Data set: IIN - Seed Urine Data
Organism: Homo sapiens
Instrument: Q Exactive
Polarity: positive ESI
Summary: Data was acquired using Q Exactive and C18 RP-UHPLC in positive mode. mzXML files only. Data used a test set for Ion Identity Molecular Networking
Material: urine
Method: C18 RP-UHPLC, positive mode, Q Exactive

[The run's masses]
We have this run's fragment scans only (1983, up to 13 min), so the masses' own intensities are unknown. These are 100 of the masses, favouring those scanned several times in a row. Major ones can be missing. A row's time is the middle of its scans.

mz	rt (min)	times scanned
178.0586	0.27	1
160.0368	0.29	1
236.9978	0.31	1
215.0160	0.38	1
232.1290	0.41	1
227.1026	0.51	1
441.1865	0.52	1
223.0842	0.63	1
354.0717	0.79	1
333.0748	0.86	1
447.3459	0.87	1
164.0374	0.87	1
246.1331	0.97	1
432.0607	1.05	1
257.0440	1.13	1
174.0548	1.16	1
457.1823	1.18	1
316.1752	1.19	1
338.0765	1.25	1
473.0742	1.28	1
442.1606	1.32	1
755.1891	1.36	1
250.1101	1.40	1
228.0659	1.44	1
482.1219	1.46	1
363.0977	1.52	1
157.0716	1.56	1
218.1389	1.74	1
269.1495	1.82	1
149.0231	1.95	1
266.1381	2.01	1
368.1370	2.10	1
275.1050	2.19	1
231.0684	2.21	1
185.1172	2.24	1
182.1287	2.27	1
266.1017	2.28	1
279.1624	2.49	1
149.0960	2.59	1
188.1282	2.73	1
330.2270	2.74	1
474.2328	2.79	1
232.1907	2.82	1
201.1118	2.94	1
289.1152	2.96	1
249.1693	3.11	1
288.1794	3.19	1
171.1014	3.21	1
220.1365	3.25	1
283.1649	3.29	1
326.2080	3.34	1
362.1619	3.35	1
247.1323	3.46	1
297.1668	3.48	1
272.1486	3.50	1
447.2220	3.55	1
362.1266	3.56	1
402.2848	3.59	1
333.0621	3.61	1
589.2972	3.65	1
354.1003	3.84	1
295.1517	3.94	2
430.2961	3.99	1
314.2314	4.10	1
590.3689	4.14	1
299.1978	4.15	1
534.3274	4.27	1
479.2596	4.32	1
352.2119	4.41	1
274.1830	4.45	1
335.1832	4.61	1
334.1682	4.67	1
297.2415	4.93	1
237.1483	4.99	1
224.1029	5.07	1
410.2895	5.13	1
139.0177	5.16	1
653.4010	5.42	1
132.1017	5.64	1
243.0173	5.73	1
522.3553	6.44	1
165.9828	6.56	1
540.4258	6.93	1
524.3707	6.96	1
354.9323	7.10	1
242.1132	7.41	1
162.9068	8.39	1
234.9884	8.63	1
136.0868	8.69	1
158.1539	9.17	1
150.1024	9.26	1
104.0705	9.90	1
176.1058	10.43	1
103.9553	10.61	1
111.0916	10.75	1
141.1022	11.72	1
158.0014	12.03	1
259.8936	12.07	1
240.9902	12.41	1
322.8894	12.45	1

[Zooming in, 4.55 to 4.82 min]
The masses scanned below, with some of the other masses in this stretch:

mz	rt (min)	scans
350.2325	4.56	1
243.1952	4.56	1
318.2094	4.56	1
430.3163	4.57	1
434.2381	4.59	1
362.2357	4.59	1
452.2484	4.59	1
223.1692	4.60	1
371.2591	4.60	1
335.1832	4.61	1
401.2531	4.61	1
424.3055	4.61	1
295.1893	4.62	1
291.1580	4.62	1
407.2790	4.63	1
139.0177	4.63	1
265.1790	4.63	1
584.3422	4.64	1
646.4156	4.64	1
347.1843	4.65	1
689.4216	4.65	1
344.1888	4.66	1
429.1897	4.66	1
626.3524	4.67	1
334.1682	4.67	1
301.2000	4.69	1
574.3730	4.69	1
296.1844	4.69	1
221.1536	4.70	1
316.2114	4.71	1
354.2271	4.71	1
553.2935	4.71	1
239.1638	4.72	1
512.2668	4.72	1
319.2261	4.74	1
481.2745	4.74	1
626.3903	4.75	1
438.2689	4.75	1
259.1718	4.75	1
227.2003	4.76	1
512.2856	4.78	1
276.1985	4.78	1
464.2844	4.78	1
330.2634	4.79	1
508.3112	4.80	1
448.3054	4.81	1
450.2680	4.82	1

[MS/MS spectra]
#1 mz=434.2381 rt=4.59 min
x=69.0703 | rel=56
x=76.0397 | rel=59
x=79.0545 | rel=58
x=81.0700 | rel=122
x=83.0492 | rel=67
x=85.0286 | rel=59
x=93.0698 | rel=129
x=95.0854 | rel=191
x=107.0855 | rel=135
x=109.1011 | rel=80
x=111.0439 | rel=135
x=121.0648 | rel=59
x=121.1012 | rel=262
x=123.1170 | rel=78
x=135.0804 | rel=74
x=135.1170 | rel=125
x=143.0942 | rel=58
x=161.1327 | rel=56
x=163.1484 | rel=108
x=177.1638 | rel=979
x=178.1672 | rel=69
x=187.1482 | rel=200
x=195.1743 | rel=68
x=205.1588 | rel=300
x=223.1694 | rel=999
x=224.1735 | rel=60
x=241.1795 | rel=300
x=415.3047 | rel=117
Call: C20H36NO9+; most likely C20H32O9 as [M+NH4]+. No structure assigned. Estimated probability 0.95.
Fragment ions:
- 69.0703: C5H9+
- 79.0545: C6H7+
- 81.0700: C6H9+
- 83.0492: C5H7O+
- 85.0286: C4H5O2+
- 93.0698: C7H9+
- 95.0854: C7H11+
- 107.0855: C8H11+
- 109.1011: C8H13+
- 111.0439: C6H7O2+
- 121.0648: C8H9O+
- 121.1012: C9H13+
- 123.1170: C9H15+
- 135.0804: C9H11O+
- 135.1170: C10H15+
- 161.1327: C12H17+
- 163.1484: C12H19+
- 177.1638: C13H21+
- 187.1482: C14H19+
- 195.1743: C13H23O+
- 205.1588: C14H21O+
- 223.1694: C14H23O2+
- 241.1795: C14H25O3+ (C6H11NO6 lost)

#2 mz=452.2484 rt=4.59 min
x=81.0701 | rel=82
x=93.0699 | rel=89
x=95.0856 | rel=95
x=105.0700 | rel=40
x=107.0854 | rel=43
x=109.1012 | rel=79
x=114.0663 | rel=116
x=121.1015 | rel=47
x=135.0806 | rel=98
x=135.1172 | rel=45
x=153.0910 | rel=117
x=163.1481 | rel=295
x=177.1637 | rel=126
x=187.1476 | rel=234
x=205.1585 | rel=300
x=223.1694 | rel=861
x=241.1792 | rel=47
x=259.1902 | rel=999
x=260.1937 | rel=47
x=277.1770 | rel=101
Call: C20H38NO10+; most likely C20H34O10 as [M+NH4]+. No structure assigned. Estimated probability 0.98.
Fragment ions:
- 81.0701: C6H9+
- 93.0699: C7H9+
- 95.0856: C7H11+
- 105.0700: C8H9+
- 107.0854: C8H11+
- 109.1012: C8H13+
- 121.1015: C9H13+
- 135.0806: C9H11O+
- 135.1172: C10H15+
- 153.0910: C9H13O2+
- 163.1481: C12H19+
- 177.1637: C13H21+
- 187.1476: C14H19+
- 205.1585: C14H21O+
- 223.1694: C14H23O2+
- 241.1792: C14H25O3+
- 259.1902: C14H27O4+ (C6H11NO6 lost)

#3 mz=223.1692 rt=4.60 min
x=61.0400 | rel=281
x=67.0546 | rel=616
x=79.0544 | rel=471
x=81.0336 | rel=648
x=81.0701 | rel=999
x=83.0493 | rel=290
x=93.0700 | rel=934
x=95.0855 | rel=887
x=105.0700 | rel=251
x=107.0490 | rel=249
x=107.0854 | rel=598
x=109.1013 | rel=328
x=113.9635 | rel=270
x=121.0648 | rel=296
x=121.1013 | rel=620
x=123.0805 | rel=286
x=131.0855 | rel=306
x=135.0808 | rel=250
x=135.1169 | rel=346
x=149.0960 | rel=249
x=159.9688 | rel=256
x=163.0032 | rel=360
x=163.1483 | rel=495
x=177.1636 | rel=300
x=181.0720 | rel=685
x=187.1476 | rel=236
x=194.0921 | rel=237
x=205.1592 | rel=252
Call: Composition C14H23O2+; not identified further. Estimated probability 1.00.
Fragment ions:
- 67.0546: C5H7+ (C9H16O2 lost)
- 79.0544: C6H7+ (C8H16O2 lost)
- 81.0336: C5H5O+ (C9H18O lost)
- 81.0701: C6H9+ (C8H14O2 lost)
- 83.0493: C5H7O+ (C9H16O lost)
- 93.0700: C7H9+ (C7H14O2 lost)
- 95.0855: C7H11+ (C7H12O2 lost)
- 105.0700: C8H9+ (C6H14O2 lost)
- 107.0490: C7H7O+ (C7H16O lost)
- 107.0854: C8H11+ (C6H12O2 lost)
- 109.1013: C8H13+ (C6H10O2 lost)
- 121.0648: C8H9O+ (C6H14O lost)
- 121.1013: C9H13+ (C5H10O2 lost)
- 123.0805: C8H11O+ (C6H12O lost)
- 135.0808: C9H11O+ (C5H12O lost)
- 135.1169: C10H15+ (C4H8O2 lost)
- 149.0960: C10H13O+ (C4H10O lost)
- 163.1483: C12H19+ (C2H4O2 lost)
- 177.1636: C13H21+ (CH2O2 lost)
- 187.1476: C14H19+ (2 H2O lost)
- 205.1592: C14H21O+ (H2O lost)

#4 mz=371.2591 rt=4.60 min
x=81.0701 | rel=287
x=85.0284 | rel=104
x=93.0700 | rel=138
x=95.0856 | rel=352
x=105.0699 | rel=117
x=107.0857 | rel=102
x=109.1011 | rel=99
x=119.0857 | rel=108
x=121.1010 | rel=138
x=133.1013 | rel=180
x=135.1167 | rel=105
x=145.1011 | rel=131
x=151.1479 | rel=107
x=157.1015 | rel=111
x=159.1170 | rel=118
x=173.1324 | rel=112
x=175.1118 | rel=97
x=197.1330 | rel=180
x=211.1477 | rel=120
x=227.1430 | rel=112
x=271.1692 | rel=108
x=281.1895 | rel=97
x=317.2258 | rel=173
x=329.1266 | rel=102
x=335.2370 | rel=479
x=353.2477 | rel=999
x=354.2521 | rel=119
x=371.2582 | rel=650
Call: Level 3: related to the [M+H-H2O]+ ion of Deoxycholic acid, CC(CCC(=O)O)C1CCC2C3CCC4CC(O)CCC4(C)C3CC(O)C12C, with -H4 (-4.0313 Da). 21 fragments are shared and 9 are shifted. Ion formula C24H35O3+. Treat the relationship as a lead only.
Fragment ions:
- 81.0701: C6H9+
- 93.0700: C7H9+
- 95.0856: C7H11+
- 105.0699: C8H9+
- 107.0857: C8H11+
- 109.1011: C8H13+
- 119.0857: C9H11+
- 121.1010: C9H13+
- 133.1013: C10H13+
- 135.1167: C10H15+
- 145.1011: C11H13+
- 157.1015: C12H13+
- 159.1170: C12H15+
- 173.1324: C13H17+ (C11H18O3 lost)
- 197.1330: C15H17+ (C9H18O3 lost)
- 211.1477: C16H19+ (C8H16O3 lost)
- 271.1692: C18H23O2+ (C6H12O lost)
- 317.2258: C24H29+ (3 H2O lost)
- 335.2370: C24H31O+ (2 H2O lost)
- 353.2477: C24H33O2+ (H2O lost)
- 371.2582: C24H35O3+ precursor

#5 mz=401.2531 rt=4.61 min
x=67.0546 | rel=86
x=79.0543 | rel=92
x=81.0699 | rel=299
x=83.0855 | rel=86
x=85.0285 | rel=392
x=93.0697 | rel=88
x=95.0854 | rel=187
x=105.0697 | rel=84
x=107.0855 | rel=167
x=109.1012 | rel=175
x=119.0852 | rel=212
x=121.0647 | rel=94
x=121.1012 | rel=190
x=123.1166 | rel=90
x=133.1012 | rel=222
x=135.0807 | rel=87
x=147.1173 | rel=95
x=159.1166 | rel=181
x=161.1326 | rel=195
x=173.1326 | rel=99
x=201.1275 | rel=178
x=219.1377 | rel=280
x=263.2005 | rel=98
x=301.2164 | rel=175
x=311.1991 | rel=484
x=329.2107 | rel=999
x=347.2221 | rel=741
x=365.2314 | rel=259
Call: C21H37O7+; most likely C21H36O7 as [M+H]+. No structure assigned. Estimated probability 0.98.
Fragment ions:
- 67.0546: C5H7+
- 79.0543: C6H7+
- 81.0699: C6H9+
- 83.0855: C6H11+
- 85.0285: C4H5O2+
- 93.0697: C7H9+
- 95.0854: C7H11+
- 105.0697: C8H9+
- 107.0855: C8H11+
- 109.1012: C8H13+
- 119.0852: C9H11+
- 121.0647: C8H9O+
- 121.1012: C9H13+
- 123.1166: C9H15+
- 133.1012: C10H13+
- 135.0807: C9H11O+
- 147.1173: C11H15+
- 159.1166: C12H15+
- 161.1326: C12H17+
- 173.1326: C13H17+
- 201.1275: C14H17O+
- 219.1377: C14H19O2+
- 263.2005: C17H27O2+ (C4H10O5 lost)
- 301.2164: C20H29O2+
- 311.1991: C21H27O2+
- 329.2107: C21H29O3+
- 347.2221: C21H31O4+ (3 H2O lost)
- 365.2314: C21H33O5+ (2 H2O lost)

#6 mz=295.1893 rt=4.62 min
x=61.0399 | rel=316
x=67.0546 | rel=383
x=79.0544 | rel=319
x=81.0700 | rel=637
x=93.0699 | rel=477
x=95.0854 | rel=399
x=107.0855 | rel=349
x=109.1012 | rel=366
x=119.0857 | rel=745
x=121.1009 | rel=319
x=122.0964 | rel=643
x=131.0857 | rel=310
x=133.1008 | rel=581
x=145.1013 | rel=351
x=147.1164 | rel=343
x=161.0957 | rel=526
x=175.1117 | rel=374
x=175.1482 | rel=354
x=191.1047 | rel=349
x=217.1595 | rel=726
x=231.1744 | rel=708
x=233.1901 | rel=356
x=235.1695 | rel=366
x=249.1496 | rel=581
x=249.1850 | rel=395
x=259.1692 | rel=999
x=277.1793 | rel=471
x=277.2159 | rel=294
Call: Composition C17H27O4+; not identified further. Estimated probability 0.96.
Fragment ions:
- 67.0546: C5H7+
- 79.0544: C6H7+
- 81.0700: C6H9+
- 93.0699: C7H9+
- 95.0854: C7H11+
- 107.0855: C8H11+ (C9H16O4 lost)
- 109.1012: C8H13+ (C9H14O4 lost)
- 119.0857: C9H11+ (C8H16O4 lost)
- 121.1009: C9H13+ (C8H14O4 lost)
- 131.0857: C10H11+ (C7H16O4 lost)
- 133.1008: C10H13+ (C7H14O4 lost)
- 145.1013: C11H13+ (C6H14O4 lost)
- 147.1164: C11H15+ (C6H12O4 lost)
- 161.0957: C11H13O+ (C6H14O3 lost)
- 175.1117: C12H15O+ (C5H12O3 lost)
- 175.1482: C13H19+ (C4H8O4 lost)
- 217.1595: C15H21O+ (C2H6O3 lost)
- 231.1744: C16H23O+ (CH2O2 + H2O lost)
- 233.1901: C16H25O+ (CH2O3 lost)
- 235.1695: C15H23O2+ (C2H4O2 lost)
- 249.1850: C16H25O2+ (CH2O2 lost)
- 259.1692: C17H23O2+ (2 H2O lost)
- 277.1793: C17H25O3+ (H2O lost)

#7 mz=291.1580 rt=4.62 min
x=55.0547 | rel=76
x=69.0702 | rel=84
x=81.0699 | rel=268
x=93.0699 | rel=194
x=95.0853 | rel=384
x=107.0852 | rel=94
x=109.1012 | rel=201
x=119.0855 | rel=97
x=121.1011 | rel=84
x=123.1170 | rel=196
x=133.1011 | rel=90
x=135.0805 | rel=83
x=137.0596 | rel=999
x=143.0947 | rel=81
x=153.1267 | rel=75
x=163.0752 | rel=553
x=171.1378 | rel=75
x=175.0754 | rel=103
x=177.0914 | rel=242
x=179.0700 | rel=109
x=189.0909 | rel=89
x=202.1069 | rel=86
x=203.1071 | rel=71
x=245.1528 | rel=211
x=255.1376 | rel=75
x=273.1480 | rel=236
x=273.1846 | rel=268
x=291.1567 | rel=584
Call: Composition C15H24NaO4+; not identified further. Another ion of the same compound would help confirm this. Estimated probability 0.91.
Fragment ions:
- 55.0547: C4H7+
- 69.0702: C5H9+
- 81.0699: C6H9+
- 93.0699: C7H9+ (C8H15NaO4 lost)
- 95.0853: C7H11+ (C8H13NaO4 lost)
- 107.0852: C8H11+ (C7H13NaO4 lost)
- 109.1012: C8H13+ (C7H11NaO4 lost)
- 119.0855: C9H11+ (C6H13NaO4 lost)
- 121.1011: C9H13+ (C6H11NaO4 lost)
- 123.1170: C9H15+ (C6H9NaO4 lost)
- 133.1011: C10H13+ (C5H11NaO4 lost)
- 135.0805: C9H11O+ (C6H13NaO3 lost)
- 137.0596: C8H9O2+ (C7H15NaO2 lost)
- 153.1267: C10H17O+ (C5H7NaO3 lost)
- 163.0752: C10H11O2+
- 171.1378: C10H19O2+ (C5H5NaO2 lost)
- 177.0914: C11H13O2+
- 179.0700: C10H11O3+
- 189.0909: C12H13O2+
- 203.1071: C13H15O2+
- 291.1567: C15H24NaO4+ precursor

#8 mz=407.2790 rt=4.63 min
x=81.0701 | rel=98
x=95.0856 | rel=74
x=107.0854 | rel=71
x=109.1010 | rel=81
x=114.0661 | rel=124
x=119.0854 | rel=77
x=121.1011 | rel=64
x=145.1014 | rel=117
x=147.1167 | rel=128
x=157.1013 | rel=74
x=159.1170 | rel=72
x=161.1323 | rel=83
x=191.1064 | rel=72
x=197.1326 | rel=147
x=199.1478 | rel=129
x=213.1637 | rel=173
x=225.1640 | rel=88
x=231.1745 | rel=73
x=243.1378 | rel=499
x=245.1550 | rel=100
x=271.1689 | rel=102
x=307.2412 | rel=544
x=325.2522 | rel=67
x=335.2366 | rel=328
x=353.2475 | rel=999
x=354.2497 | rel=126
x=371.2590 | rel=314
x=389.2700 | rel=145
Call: [M+H]+ of 3-alpha-7-beta-12-keto (C24H38O5); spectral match. CC(CCC(=O)O)C1CCC2C3C(O)CC4CC(O)CCC4(C)C3CC(=O)C12C. Belongs to Lipids and lipid-like molecules > Steroids and steroid derivatives.
Fragment ions:
- 81.0701: C6H9+
- 95.0856: C7H11+
- 107.0854: C8H11+
- 109.1010: C8H13+
- 119.0854: C9H11+
- 121.1011: C9H13+
- 145.1014: C11H13+
- 147.1167: C11H15+
- 157.1013: C12H13+
- 159.1170: C12H15+
- 161.1323: C12H17+
- 191.1064: C12H15O2+
- 197.1326: C15H17+
- 199.1478: C15H19+
- 213.1637: C16H21+ (C8H18O5 lost)
- 231.1745: C16H23O+ (C8H16O4 lost)
- 307.2412: C23H31+
- 325.2522: C23H33O+
- 335.2366: C24H31O+
- 353.2475: C24H33O2+ (3 H2O lost)
- 371.2590: C24H35O3+ (2 H2O lost)
- 389.2700: C24H37O4+ (H2O lost)

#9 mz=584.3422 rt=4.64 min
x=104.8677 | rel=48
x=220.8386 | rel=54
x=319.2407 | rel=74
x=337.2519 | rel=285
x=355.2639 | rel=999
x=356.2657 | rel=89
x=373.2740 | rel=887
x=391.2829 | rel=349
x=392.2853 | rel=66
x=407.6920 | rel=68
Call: C30H50NO10+; most likely C30H46O10 as [M+NH4]+. No structure assigned. Estimated probability 0.98.
Fragment ions:
- 319.2407: C24H31+
- 355.2639: C24H35O2+
- 373.2740: C24H37O3+
- 391.2829: C24H39O4+ (C6H11NO6 lost)

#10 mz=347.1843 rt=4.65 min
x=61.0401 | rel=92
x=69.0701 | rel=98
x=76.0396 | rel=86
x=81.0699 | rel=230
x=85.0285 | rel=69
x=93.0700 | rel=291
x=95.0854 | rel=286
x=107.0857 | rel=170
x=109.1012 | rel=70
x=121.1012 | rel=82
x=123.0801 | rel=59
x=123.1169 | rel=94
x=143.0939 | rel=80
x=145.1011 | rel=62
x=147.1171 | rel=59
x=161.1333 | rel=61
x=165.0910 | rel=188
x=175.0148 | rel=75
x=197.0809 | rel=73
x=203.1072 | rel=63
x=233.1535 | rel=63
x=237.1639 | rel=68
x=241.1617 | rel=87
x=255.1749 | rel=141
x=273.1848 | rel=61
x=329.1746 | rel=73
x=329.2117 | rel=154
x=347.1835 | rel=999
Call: Composition C20H27O5+; not identified further. Estimated probability 0.96.
Fragment ions:
- 69.0701: C5H9+
- 81.0699: C6H9+
- 85.0285: C4H5O2+
- 93.0700: C7H9+
- 95.0854: C7H11+
- 107.0857: C8H11+
- 109.1012: C8H13+
- 121.1012: C9H13+
- 123.0801: C8H11O+
- 123.1169: C9H15+
- 145.1011: C11H13+
- 147.1171: C11H15+
- 161.1333: C12H17+ (C8H10O5 lost)
- 165.0910: C10H13O2+ (C10H14O3 lost)
- 197.0809: C10H13O4+ (C10H14O lost)
- 203.1072: C13H15O2+ (C7H12O3 lost)
- 233.1535: C15H21O2+ (C5H6O3 lost)
- 237.1639: C18H21+ (C2H6O5 lost)
- 255.1749: C18H23O+ (C2H4O4 lost)
- 273.1848: C18H25O2+ (C2H2O3 lost)
- 329.1746: C20H25O4+ (H2O lost)
- 347.1835: C20H27O5+ precursor

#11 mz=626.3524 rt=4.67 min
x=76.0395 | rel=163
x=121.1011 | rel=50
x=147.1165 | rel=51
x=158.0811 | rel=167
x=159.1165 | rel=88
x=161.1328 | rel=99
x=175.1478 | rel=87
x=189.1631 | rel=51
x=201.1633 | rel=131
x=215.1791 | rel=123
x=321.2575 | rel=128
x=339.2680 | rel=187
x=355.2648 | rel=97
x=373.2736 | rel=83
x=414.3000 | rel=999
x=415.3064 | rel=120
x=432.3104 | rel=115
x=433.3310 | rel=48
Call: C32H52NO11+; most likely C32H51NO11 as [M+H]+. No structure assigned. Estimated probability 0.95. Likely class: Steroids and steroid derivatives.
Structure candidates for C32H51NO11 [M+H]+, most likely first:
- Glycochenodeoxycholic acid 3-glucuronide, CC(CCC(=O)NCC(=O)O)C1CCC2C3C(O)CC4CC(OC5OC(C(=O)O)C(O)C(O)C5O)CCC4(C)C3CCC12C (0.17)
- CC(CCC(=O)NCC(=O)O)C1CCC2C3CCC4CC(OC5OC(C(=O)O)C(O)C(O)C5O)CCC4(C)C3CC(O)C12C (in silico) (0.12)
- other (0.71)
Fragment ions:
- 76.0395: C2H6NO2+
- 121.1011: C9H13+
- 147.1165: C11H15+
- 158.0811: C7H12NO3+
- 159.1165: C12H15+
- 161.1328: C12H17+
- 175.1478: C13H19+
- 189.1631: C14H21+
- 201.1633: C15H21+
- 215.1791: C16H23+
- 321.2575: C24H33+
- 339.2680: C24H35O+
- 373.2736: C24H37O3+
- 414.3000: C26H40NO3+
- 415.3064: C23H43O6+
- 432.3104: C26H42NO4+ (C6H10O7 lost)
- 433.3310: C27H45O4+ (C5H7NO7 lost)

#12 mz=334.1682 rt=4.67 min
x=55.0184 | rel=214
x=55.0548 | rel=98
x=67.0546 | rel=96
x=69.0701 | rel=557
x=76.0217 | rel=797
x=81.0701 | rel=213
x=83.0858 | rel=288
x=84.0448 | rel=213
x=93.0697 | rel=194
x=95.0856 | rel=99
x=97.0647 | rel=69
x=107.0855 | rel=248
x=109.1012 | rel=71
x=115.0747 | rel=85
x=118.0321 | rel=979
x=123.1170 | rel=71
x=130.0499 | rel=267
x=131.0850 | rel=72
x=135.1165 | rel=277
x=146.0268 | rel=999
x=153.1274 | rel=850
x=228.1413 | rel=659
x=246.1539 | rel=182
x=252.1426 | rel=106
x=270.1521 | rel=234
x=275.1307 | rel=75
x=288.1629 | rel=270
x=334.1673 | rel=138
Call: C15H28NO5S+; most likely C15H27NO5S as [M+H]+. No structure assigned. Estimated probability 0.99. Likely class: Carboxylic acids and derivatives.
Structure candidates for C15H27NO5S [M+H]+, most likely first:
- CCCCCCCC(CC(=O)O)SCC(NC(C)=O)C(=O)O (in silico) (0.11)
- CCCCCCCC(O)CC(=O)SCC(NC(C)=O)C(=O)O (in silico) (0.04)
- other (0.85)
Fragment ions:
- 55.0184: C3H3O+
- 55.0548: C4H7+
- 67.0546: C5H7+
- 69.0701: C5H9+
- 76.0217: C2H6NS+
- 81.0701: C6H9+
- 83.0858: C6H11+
- 84.0448: C4H6NO+
- 93.0697: C7H9+
- 95.0856: C7H11+
- 97.0647: C6H9O+
- 107.0855: C8H11+
- 109.1012: C8H13+
- 115.0747: C6H11O2+
- 118.0321: C4H8NOS+
- 123.1170: C9H15+
- 130.0499: C5H8NO3+
- 131.0850: C10H11+
- 135.1165: C10H15+ (C5H13NO5S lost)
- 146.0268: C5H8NO2S+ (C10H20O3 lost)
- 153.1274: C10H17O+ (C5H11NO4S lost)
- 228.1413: C12H22NOS+ (C3H6O4 lost)
- 252.1426: C14H22NOS+
- 270.1521: C14H24NO2S+ (CH2O2 + H2O lost)
- 275.1307: C13H23O4S+ (C2H5NO lost)
- 288.1629: C14H26NO3S+ (CH2O2 lost)
- 334.1673: C15H28NO5S+ precursor

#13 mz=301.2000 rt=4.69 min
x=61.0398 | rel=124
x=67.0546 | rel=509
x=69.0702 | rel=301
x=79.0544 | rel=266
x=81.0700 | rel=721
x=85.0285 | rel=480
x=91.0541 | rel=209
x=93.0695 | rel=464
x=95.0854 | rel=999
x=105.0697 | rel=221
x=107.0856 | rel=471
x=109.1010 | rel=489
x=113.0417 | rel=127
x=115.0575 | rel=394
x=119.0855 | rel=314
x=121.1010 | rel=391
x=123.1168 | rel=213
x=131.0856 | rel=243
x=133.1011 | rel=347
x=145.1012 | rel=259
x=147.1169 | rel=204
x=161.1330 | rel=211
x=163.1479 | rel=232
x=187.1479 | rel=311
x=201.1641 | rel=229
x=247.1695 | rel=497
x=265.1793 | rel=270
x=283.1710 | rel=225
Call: Tentative composition C16H29O5+. Estimated probability 0.61.
Fragment ions:
- 67.0546: C5H7+
- 69.0702: C5H9+
- 79.0544: C6H7+
- 81.0700: C6H9+
- 85.0285: C4H5O2+
- 91.0541: C7H7+
- 93.0695: C7H9+
- 95.0854: C7H11+
- 105.0697: C8H9+
- 107.0856: C8H11+ (C8H18O5 lost)
- 109.1010: C8H13+ (C8H16O5 lost)
- 119.0855: C9H11+
- 121.1010: C9H13+ (C7H16O5 lost)
- 123.1168: C9H15+ (C7H14O5 lost)
- 131.0856: C10H11+
- 133.1011: C10H13+
- 145.1012: C11H13+
- 147.1169: C11H15+
- 161.1330: C12H17+
- 163.1479: C12H19+ (C4H10O5 lost)
- 187.1479: C14H19+
- 201.1641: C15H21+
- 247.1695: C16H23O2+ (3 H2O lost)
- 265.1793: C16H25O3+ (2 H2O lost)

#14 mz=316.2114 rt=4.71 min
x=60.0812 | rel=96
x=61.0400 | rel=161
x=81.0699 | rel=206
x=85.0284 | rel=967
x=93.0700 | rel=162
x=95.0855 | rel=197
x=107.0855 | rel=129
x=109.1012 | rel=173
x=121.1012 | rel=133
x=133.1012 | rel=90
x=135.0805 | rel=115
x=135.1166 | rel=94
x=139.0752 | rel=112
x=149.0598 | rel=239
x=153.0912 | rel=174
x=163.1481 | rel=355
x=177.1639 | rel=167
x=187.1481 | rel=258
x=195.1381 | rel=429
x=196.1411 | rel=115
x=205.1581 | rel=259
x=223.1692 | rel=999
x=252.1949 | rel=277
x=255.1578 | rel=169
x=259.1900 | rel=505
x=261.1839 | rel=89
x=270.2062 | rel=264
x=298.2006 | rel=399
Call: Lipid: CAR 9:1;O (C16H29NO5, [M+H]+).
Fragment ions:
- 60.0812: C3H10N+
- 81.0699: C6H9+
- 85.0284: C4H5O2+
- 93.0700: C7H9+
- 95.0855: C7H11+
- 107.0855: C8H11+
- 109.1012: C8H13+
- 121.1012: C9H13+ (C7H17NO5 lost)
- 133.1012: C10H13+
- 135.0805: C9H11O+
- 135.1166: C10H15+ (C6H15NO5 lost)
- 139.0752: C8H11O2+ (C8H19NO3 lost)
- 149.0598: C9H9O2+
- 153.0912: C9H13O2+ (C7H17NO3 lost)
- 163.1481: C12H19+ (C4H11NO5 lost)
- 177.1639: C13H21+ (C3H9NO5 lost)
- 187.1481: C14H19+
- 195.1381: C12H19O2+ (C4H11NO3 lost)
- 205.1581: C14H21O+
- 223.1692: C14H23O2+ (C2H7NO3 lost)
- 252.1949: C15H26NO2+ (CH2O2 + H2O lost)
- 259.1900: C14H27O4+ (C2H3NO lost)
- 270.2062: C15H28NO3+ (CH2O2 lost)
- 298.2006: C16H28NO4+ (H2O lost)

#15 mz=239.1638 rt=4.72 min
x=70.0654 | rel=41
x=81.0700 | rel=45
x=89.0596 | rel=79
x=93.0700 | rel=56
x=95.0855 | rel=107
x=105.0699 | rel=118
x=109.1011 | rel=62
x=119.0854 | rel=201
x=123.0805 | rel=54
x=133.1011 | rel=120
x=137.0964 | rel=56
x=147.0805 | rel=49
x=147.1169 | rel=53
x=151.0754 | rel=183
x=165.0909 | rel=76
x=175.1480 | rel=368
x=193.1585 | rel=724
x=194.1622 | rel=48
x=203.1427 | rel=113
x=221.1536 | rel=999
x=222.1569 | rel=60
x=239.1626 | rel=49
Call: Neutral formula C14H22O3 ([M+H]+); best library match 3,4-Dimethyl-5-pentyl-2-furanpropanoic acid, SMILES CCCCCc1oc(CCC(=O)O)c(C)c1C. Belongs to Fatty Acyls.
Fragment ions:
- 81.0700: C6H9+ (C8H14O3 lost)
- 93.0700: C7H9+ (C7H14O3 lost)
- 95.0855: C7H11+ (C7H12O3 lost)
- 105.0699: C8H9+ (C6H14O3 lost)
- 109.1011: C8H13+ (C6H10O3 lost)
- 119.0854: C9H11+ (C5H12O3 lost)
- 123.0805: C8H11O+ (C6H12O2 lost)
- 133.1011: C10H13+ (C4H10O3 lost)
- 137.0964: C9H13O+ (C5H10O2 lost)
- 147.1169: C11H15+ (C3H8O3 lost)
- 151.0754: C9H11O2+ (C5H12O lost)
- 165.0909: C10H13O2+ (C4H10O lost)
- 175.1480: C13H19+ (CH2O2 + H2O lost)
- 193.1585: C13H21O+ (CH2O2 lost)
- 203.1427: C14H19O+ (2 H2O lost)
- 221.1536: C14H21O2+ (H2O lost)
- 239.1626: C14H23O3+ precursor

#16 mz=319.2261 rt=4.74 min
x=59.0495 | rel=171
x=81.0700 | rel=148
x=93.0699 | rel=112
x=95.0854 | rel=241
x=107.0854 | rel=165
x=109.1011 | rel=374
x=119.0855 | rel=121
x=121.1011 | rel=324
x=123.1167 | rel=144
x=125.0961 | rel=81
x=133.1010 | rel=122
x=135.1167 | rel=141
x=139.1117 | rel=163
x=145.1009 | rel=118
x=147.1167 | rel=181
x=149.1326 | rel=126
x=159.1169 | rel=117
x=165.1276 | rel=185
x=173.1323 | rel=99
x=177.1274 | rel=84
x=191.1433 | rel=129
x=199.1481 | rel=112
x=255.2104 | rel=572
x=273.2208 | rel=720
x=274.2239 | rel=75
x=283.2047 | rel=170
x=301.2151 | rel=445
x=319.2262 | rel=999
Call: Composition C20H31O3+; not identified further. Estimated probability 1.00. Likely class: Prenol lipids.
Fragment ions:
- 59.0495: C3H7O+
- 81.0700: C6H9+
- 93.0699: C7H9+
- 95.0854: C7H11+
- 107.0854: C8H11+
- 109.1011: C8H13+
- 119.0855: C9H11+
- 121.1011: C9H13+ (C11H18O3 lost)
- 123.1167: C9H15+ (C11H16O3 lost)
- 125.0961: C8H13O+ (C12H18O2 lost)
- 133.1010: C10H13+ (C10H18O3 lost)
- 135.1167: C10H15+ (C10H16O3 lost)
- 139.1117: C9H15O+ (C11H16O2 lost)
- 145.1009: C11H13+ (C9H18O3 lost)
- 147.1167: C11H15+ (C9H16O3 lost)
- 149.1326: C11H17+ (C9H14O3 lost)
- 159.1169: C12H15+ (C8H16O3 lost)
- 165.1276: C11H17O+ (C9H14O2 lost)
- 173.1323: C13H17+ (C7H14O3 lost)
- 177.1274: C12H17O+ (C8H14O2 lost)
- 191.1433: C13H19O+ (C7H12O2 lost)
- 199.1481: C15H19+ (C5H12O3 lost)
- 255.2104: C19H27+ (CH2O2 + H2O lost)
- 273.2208: C19H29O+ (CH2O2 lost)
- 283.2047: C20H27O+ (2 H2O lost)
- 301.2151: C20H29O2+ (H2O lost)
- 319.2262: C20H31O3+ precursor

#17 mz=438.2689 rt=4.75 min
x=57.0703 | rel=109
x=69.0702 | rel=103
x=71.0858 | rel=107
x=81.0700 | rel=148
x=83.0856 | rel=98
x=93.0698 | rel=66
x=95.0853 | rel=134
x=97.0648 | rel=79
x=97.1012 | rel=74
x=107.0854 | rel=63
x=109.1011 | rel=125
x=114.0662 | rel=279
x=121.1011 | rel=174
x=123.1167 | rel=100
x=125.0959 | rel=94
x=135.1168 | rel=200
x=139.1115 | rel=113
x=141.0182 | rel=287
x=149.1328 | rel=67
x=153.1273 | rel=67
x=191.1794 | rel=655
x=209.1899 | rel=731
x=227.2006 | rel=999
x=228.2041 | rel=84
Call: C20H40NO9+; most likely C20H36O9 as [M+NH4]+. No structure assigned. Estimated probability 0.99. Likely class: Fatty Acyls.
Fragment ions:
- 57.0703: C4H9+
- 69.0702: C5H9+
- 71.0858: C5H11+
- 81.0700: C6H9+
- 83.0856: C6H11+
- 93.0698: C7H9+
- 95.0853: C7H11+
- 97.0648: C6H9O+
- 97.1012: C7H13+
- 107.0854: C8H11+
- 109.1011: C8H13+
- 121.1011: C9H13+
- 123.1167: C9H15+
- 125.0959: C8H13O+
- 135.1168: C10H15+
- 139.1115: C9H15O+
- 141.0182: C6H5O4+
- 149.1328: C11H17+
- 153.1273: C10H17O+
- 191.1794: C14H23+
- 209.1899: C14H25O+
- 227.2006: C14H27O2+

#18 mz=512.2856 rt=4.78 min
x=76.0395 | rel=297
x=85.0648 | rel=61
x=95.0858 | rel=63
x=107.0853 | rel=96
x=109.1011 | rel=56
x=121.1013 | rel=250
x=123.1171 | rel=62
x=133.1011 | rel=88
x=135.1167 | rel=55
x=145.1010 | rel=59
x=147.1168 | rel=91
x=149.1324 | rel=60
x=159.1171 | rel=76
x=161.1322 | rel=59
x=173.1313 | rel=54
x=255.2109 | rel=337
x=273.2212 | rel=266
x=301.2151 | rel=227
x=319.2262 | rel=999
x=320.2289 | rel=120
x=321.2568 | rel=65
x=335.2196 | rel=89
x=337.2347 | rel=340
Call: Composition C26H42NO9+; not identified further. Estimated probability 0.91.
Fragment ions:
- 85.0648: C5H9O+
- 95.0858: C7H11+
- 107.0853: C8H11+
- 109.1011: C8H13+
- 121.1013: C9H13+
- 123.1171: C9H15+
- 133.1011: C10H13+
- 135.1167: C10H15+
- 145.1010: C11H13+
- 147.1168: C11H15+
- 149.1324: C11H17+
- 159.1171: C12H15+
- 161.1322: C12H17+
- 255.2109: C19H27+
- 273.2212: C19H29O+
- 301.2151: C20H29O2+
- 319.2262: C20H31O3+ (C6H11NO6 lost)
- 321.2568: C24H33+

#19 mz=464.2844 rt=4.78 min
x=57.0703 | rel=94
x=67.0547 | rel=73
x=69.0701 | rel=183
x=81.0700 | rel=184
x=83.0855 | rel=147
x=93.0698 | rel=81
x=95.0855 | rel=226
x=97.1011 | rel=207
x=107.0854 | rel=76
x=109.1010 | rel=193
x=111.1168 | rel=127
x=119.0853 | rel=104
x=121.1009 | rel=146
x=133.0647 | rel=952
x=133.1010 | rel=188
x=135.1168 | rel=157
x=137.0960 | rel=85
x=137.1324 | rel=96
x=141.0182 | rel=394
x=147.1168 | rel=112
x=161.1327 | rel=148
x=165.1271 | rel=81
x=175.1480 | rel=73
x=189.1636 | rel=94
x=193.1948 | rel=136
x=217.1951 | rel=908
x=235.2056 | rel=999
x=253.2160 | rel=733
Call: C22H42NO9+; most likely C22H38O9 as [M+NH4]+. No structure assigned. Estimated probability 0.92.
Fragment ions:
- 57.0703: C4H9+
- 67.0547: C5H7+
- 69.0701: C5H9+
- 81.0700: C6H9+
- 83.0855: C6H11+
- 93.0698: C7H9+
- 95.0855: C7H11+
- 97.1011: C7H13+
- 107.0854: C8H11+
- 109.1010: C8H13+
- 111.1168: C8H15+
- 119.0853: C9H11+
- 121.1009: C9H13+
- 133.0647: C9H9O+
- 133.1010: C10H13+
- 135.1168: C10H15+
- 137.0960: C9H13O+
- 137.1324: C10H17+
- 141.0182: C6H5O4+
- 147.1168: C11H15+
- 161.1327: C12H17+
- 165.1271: C11H17O+
- 175.1480: C13H19+
- 189.1636: C14H21+
- 193.1948: C14H25+
- 217.1951: C16H25+
- 235.2056: C16H27O+
- 253.2160: C16H29O2+

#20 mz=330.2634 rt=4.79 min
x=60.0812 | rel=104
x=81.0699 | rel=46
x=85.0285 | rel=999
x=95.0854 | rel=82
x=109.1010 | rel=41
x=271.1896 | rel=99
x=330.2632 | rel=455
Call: Level 3: CAR 11:0 | C18H35NO4 | [M+H]+.
Fragment ions:
- 60.0812: C3H10N+
- 81.0699: C6H9+
- 85.0285: C4H5O2+
- 95.0854: C7H11+
- 109.1010: C8H13+
- 271.1896: C15H27O4+ (C3H9N lost)
- 330.2632: C18H36NO4+ precursor

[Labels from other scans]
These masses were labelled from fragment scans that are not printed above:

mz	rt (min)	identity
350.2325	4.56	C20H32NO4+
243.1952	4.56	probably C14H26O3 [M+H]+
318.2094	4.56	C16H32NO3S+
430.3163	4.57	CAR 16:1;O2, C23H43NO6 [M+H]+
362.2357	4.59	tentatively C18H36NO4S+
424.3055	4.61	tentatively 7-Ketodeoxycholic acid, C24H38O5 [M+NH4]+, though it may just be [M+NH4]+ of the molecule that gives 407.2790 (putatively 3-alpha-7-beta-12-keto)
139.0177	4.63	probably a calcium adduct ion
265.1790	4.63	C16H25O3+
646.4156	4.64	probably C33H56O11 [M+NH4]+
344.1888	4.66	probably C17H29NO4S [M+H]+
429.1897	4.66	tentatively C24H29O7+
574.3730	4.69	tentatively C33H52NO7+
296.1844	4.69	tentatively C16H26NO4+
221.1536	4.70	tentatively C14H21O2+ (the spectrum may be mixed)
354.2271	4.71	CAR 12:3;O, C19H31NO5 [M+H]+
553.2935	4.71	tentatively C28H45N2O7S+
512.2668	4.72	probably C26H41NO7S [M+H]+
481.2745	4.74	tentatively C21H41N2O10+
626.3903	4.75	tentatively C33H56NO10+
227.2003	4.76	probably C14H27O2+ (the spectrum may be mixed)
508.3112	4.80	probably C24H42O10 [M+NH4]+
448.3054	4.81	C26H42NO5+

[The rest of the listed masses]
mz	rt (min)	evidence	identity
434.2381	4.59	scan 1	probably C20H32O9 [M+NH4]+
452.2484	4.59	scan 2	probably C20H34O10 [M+NH4]+
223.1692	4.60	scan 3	C14H23O2+
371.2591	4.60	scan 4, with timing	probably [M+H-2H2O]+ of the molecule that gives 407.2790 (putatively 3-alpha-7-beta-12-keto)
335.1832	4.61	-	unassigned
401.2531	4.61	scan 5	probably C21H36O7 [M+H]+
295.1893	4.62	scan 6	C17H27O4+
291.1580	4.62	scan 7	probably C15H24NaO4+
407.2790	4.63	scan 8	putatively 3-alpha-7-beta-12-keto, C24H38O5 [M+H]+
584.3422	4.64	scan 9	probably C30H46O10 [M+NH4]+
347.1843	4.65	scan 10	C20H27O5+
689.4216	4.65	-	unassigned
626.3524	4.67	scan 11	probably C32H51NO11 [M+H]+
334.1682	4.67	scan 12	probably C15H27NO5S [M+H]+
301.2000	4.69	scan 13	tentatively C16H29O5+
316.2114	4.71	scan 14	CAR 9:1;O, C16H29NO5 [M+H]+
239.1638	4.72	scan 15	putatively 3,4-Dimethyl-5-pentyl-2-furanpropanoic acid, C14H22O3 [M+H]+
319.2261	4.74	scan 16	C20H31O3+
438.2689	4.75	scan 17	probably C20H36O9 [M+NH4]+
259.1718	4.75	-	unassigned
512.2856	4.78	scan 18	C26H42NO9+
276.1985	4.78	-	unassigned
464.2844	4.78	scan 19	probably C22H38O9 [M+NH4]+
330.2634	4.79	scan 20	CAR 11:0, C18H35NO4 [M+H]+
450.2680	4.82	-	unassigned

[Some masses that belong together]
- At 4.63 min, 2 masses probably come from one molecule, putatively 3-alpha-7-beta-12-keto (C24H38O5): 407.2790 [M+H]+ and 371.2591 [M+H-2H2O]+.